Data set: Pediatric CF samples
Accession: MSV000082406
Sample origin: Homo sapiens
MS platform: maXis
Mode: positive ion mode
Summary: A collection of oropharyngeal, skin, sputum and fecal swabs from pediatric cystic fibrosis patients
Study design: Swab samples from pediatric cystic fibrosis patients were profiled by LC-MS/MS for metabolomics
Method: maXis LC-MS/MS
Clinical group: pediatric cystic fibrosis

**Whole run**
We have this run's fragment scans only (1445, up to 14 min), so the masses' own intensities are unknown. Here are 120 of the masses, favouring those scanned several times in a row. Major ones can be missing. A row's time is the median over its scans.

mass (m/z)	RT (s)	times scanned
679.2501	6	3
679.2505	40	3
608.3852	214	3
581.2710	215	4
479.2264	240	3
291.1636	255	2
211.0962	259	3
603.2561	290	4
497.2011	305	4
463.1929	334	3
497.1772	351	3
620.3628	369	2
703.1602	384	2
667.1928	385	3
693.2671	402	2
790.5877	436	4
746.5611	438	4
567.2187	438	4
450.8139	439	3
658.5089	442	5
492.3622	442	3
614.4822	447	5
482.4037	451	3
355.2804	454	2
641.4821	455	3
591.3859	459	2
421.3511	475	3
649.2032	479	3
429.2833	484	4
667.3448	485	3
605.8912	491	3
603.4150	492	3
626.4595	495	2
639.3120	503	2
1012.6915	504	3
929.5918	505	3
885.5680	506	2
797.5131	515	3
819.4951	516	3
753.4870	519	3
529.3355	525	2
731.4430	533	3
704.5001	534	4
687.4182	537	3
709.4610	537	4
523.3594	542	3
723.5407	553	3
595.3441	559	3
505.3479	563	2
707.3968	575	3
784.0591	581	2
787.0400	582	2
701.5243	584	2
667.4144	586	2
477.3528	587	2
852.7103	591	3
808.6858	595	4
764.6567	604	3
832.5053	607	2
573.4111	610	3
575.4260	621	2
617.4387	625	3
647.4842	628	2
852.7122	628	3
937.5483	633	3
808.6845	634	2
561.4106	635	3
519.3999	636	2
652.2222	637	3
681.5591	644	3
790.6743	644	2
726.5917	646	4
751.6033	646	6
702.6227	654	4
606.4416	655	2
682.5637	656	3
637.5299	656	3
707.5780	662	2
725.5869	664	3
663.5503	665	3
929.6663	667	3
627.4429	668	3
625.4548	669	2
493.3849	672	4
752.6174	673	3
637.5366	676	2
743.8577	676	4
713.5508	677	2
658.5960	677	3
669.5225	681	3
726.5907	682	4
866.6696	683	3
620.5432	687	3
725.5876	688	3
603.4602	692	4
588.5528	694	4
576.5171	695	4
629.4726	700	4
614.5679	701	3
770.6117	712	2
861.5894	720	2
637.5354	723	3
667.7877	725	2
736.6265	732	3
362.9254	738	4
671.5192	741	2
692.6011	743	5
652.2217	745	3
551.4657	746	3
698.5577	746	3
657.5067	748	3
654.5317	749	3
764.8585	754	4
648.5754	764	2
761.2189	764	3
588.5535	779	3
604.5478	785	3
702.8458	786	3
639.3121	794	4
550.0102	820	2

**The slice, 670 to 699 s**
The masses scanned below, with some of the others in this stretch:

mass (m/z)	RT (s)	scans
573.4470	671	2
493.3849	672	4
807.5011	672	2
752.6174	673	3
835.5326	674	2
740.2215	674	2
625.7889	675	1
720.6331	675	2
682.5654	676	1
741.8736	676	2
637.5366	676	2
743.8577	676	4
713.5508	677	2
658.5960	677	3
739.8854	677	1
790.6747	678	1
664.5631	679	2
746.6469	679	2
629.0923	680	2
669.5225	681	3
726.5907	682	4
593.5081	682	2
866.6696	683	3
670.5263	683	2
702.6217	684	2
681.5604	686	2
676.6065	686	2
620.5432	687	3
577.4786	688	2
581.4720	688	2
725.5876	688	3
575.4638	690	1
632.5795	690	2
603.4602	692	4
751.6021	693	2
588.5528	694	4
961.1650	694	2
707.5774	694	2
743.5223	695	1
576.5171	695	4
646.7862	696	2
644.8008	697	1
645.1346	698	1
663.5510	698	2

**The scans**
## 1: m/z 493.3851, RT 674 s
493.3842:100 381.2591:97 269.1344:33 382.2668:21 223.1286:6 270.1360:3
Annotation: Fragments: 381.2591 C20H38NaO5+, 269.1344 C12H22NaO5+. Ion C28H54NaO5+, likely [M+Na]+ of C28H54O5; structure open. Confidence 0.84.
Ranked candidates for C28H54O5 [M+Na]+:
2-ethylhexyl 6-[6-(2-ethylhexoxy)-6-oxohexoxy]hexanoate, CCCCC(CC)COC(=O)CCCCCOCCCCCC(=O)OCC(CC)CCCC, p=21%
CCCCC(CC)COC(=O)CC(OCC(CC)CCCC)C(=O)OCC(CC)CCCC (in silico), p=3%
none of these, p=76%

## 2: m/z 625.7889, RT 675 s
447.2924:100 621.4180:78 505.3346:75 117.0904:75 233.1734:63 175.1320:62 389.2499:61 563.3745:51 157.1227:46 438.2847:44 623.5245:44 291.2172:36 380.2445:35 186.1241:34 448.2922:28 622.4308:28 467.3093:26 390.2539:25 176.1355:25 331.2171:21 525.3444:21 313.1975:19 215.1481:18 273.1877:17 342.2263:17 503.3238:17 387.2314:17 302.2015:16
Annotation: By mass alone: 157.1227 C9H17O2+. Formula: undetermined. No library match.

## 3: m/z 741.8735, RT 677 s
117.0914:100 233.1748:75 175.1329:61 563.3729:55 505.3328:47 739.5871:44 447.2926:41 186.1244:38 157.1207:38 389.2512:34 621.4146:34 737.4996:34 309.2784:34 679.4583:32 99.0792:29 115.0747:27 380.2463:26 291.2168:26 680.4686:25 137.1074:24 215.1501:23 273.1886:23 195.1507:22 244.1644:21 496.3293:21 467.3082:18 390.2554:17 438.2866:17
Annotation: By mass alone: 137.1074 C8H13N2+, 117.0914 C6H13O2+. Formula: undetermined. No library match.

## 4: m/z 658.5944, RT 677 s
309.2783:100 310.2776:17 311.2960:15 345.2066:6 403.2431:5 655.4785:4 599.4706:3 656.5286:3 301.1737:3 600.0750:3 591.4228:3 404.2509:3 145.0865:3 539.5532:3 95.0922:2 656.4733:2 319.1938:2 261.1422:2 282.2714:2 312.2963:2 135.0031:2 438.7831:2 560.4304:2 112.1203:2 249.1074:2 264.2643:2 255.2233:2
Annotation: Ion formula probably C39H80NO6+. Confidence 0.59.
Ranked candidates for C39H76O6 [M+NH4]+:
CCCCCCCCC=CCCCCCCCC(=O)OCCOCCOCCOCCOCCCCCCCCCCCCC (in silico), p=15%
none of these, p=85%

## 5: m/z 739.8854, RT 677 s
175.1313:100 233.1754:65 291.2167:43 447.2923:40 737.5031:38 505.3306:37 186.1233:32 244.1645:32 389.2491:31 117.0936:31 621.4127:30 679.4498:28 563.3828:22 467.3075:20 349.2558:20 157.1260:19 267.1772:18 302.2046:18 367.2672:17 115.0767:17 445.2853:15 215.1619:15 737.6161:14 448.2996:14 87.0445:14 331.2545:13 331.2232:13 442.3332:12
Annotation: By mass alone: 87.0445 C4H7O2+. Formula: undetermined. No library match.

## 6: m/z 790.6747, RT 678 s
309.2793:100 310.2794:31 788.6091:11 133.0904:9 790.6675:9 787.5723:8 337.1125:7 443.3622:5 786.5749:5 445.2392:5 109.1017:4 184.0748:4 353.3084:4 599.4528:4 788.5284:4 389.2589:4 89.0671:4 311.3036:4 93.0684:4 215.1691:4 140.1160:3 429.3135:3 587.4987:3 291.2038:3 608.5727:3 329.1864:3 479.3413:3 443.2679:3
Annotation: Ion C45H92NO9+, likely [M+NH4]+ of C45H88O9; structure open. This scan alone may not settle the call. Confidence 0.74.
Ranked candidates for C45H88O9 [M+NH4]+:
CCCCCCCCC=CCCCCCCCC(=O)OCCOCCOCCOCCOCCOCCOCCOCCCCCCCCCCCCC (in silico), p=15%
none of these, p=85%

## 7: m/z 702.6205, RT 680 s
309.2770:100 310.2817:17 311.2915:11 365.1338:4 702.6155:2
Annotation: Ion formula probably C41H84NO7+. Confidence 0.55.

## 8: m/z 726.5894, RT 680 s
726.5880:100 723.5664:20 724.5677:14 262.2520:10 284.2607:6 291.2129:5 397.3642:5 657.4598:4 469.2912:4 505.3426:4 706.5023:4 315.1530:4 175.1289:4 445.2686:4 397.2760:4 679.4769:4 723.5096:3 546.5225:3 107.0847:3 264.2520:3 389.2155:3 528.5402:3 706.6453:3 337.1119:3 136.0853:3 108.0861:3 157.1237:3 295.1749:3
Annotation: Ion formula probably C42H80NO8+. This scan alone may not settle the call.

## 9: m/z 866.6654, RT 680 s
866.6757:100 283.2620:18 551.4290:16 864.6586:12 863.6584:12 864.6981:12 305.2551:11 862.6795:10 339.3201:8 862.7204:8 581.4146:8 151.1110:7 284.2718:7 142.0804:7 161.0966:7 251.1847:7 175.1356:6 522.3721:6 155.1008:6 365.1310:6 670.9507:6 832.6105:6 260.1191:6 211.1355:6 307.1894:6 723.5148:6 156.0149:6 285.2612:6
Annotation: Ion formula probably C48H93NNaO10+. Another ion of the same compound would help confirm this.

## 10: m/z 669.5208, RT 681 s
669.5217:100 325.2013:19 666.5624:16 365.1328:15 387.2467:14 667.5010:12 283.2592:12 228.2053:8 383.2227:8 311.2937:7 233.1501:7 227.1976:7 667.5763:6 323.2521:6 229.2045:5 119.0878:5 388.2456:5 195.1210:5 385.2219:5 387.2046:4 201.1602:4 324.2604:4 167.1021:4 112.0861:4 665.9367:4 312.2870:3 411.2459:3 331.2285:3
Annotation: By mass alone: 112.0861 C5H10N3+. Formula: undetermined. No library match.

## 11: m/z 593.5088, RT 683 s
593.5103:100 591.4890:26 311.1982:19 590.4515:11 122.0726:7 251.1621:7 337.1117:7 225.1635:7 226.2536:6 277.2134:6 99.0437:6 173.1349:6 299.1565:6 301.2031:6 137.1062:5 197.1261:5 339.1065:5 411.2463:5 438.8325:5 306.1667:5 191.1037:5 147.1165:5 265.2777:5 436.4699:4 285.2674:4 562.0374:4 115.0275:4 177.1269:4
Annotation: The ion is C35H70NaO5+. Another ion of the same compound would help confirm this.

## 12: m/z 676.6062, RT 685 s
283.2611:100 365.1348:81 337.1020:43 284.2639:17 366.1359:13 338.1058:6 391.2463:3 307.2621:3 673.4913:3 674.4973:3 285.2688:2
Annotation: Likely CCCCCCCCCCCCCCCC(=O)OCCOCCOCCOCCOCCOCCCCCCCCCCCCC or a close isomer (C39H78O7, [M+NH4]+).

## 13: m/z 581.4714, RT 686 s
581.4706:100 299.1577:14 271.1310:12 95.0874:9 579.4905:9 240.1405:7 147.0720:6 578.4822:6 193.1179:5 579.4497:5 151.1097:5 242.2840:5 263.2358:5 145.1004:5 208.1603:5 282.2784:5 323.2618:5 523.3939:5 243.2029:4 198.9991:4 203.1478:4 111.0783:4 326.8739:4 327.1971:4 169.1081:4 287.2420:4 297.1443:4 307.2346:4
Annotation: Ion formula probably C33H66NaO6+. Another ion of the same compound would help confirm this.

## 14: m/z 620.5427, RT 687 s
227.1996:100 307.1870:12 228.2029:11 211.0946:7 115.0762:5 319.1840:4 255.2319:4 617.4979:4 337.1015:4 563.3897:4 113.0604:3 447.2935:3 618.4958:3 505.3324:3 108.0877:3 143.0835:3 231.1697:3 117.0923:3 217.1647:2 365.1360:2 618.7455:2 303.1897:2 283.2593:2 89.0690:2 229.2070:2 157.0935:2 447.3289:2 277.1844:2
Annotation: Assigned product ions: 255.2319 C16H31O2+, 227.1996 C14H27O2+. [M+NH4]+ of C35H70O7; a weak lead is CCCCCCCCCCCCCOCCOCCOCCOCCOCCOC(=O)CCCCCCCCCCC or something close to it. Confidence 0.55.

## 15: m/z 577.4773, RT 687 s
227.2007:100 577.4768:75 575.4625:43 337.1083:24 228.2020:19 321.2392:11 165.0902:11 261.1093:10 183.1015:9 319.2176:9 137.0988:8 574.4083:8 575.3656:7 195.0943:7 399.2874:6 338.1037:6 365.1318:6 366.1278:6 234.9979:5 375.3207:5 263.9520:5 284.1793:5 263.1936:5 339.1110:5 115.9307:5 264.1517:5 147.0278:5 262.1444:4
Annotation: Candidate ion formulas, none certain: C31H65N2O7+ 0.10. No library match.

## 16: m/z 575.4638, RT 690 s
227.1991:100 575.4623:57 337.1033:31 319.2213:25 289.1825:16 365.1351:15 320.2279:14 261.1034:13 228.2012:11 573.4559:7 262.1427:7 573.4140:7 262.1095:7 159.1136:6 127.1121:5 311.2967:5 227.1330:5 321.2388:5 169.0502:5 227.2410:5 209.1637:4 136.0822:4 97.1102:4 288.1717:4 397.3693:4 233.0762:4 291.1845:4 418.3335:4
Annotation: Peaks explained: 227.1991 C14H27O2+, 127.1121 C8H15O+. Ion formula probably C36H63O5+.

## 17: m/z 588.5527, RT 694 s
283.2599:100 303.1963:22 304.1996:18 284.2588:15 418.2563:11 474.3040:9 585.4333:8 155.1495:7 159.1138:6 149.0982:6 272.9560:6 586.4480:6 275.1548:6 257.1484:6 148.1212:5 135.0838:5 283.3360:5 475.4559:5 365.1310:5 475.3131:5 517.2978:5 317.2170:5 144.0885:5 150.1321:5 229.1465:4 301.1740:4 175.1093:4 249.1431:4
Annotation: Ion formula probably C35H74NO5+. This scan alone may not settle the call. Much of the strong signal is not assigned to this ion.

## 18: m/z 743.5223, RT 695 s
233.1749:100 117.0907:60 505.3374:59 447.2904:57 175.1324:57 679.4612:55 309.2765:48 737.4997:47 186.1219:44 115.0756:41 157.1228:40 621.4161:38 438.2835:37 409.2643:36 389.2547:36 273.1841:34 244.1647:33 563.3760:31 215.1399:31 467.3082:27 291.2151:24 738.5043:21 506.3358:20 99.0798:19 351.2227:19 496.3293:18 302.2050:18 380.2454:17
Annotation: By mass alone: 117.0907 C6H13O2+, 115.0756 C6H11O2+. Formula: undetermined. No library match.

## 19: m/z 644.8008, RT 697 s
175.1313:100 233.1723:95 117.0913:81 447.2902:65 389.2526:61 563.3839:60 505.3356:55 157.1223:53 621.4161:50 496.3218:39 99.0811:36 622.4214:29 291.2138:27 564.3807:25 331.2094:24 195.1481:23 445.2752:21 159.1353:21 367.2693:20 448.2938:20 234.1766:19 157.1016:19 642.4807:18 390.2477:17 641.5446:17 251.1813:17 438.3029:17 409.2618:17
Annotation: By mass alone: 157.1223 C9H17O2+, 117.0913 C6H13O2+. Formula: undetermined. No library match.

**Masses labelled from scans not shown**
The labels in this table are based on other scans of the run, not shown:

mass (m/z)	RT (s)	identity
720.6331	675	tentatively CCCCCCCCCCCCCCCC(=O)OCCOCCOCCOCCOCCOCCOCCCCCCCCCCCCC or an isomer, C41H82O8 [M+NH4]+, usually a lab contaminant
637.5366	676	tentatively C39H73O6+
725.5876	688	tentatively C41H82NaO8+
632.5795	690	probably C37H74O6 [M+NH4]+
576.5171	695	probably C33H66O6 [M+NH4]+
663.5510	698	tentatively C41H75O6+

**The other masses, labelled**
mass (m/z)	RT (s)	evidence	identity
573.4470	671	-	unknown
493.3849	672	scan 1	probably C28H54O5 [M+Na]+
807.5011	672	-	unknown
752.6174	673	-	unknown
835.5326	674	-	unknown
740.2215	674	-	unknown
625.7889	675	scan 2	unknown
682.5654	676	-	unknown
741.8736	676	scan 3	unknown
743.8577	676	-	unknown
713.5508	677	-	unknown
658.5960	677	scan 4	tentatively C39H80NO6+
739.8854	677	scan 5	unknown
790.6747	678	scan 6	probably C45H88O9 [M+NH4]+
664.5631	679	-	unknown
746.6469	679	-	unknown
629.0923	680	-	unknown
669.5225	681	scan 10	unknown
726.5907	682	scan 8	tentatively C42H80NO8+
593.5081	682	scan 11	probably C35H70NaO5+
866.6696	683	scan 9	tentatively C48H93NNaO10+
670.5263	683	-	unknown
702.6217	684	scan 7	tentatively C41H84NO7+
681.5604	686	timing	probably [M+Na]+ of the molecule that gives 676.6065 (C39H78O7), usually a lab contaminant
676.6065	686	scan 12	likely CCCCCCCCCCCCCCCC(=O)OCCOCCOCCOCCOCCOCCCCCCCCCCCCC or an isomer, C39H78O7 [M+NH4]+, usually a lab contaminant
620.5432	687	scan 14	tentatively CCCCCCCCCCCCCOCCOCCOCCOCCOCCOC(=O)CCCCCCCCCCC or an isomer, C35H70O7 [M+NH4]+, usually a lab contaminant
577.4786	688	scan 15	unknown
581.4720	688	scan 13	tentatively C33H66NaO6+
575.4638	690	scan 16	tentatively C36H63O5+
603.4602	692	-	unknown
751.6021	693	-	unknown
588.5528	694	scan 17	tentatively C35H74NO5+ (the spectrum may be mixed)
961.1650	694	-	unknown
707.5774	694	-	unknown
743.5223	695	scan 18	unknown
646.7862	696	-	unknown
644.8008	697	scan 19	unknown
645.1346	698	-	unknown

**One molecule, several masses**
- At 686 s, 2 masses probably come from one molecule, likely CCCCCCCCCCCCCCCC(=O)OCCOCCOCCOCCOCCOCCCCCCCCCCCCC or an isomer (C39H78O7), usually a lab contaminant: 676.6065 [M+NH4]+ and 681.5604 [M+Na]+.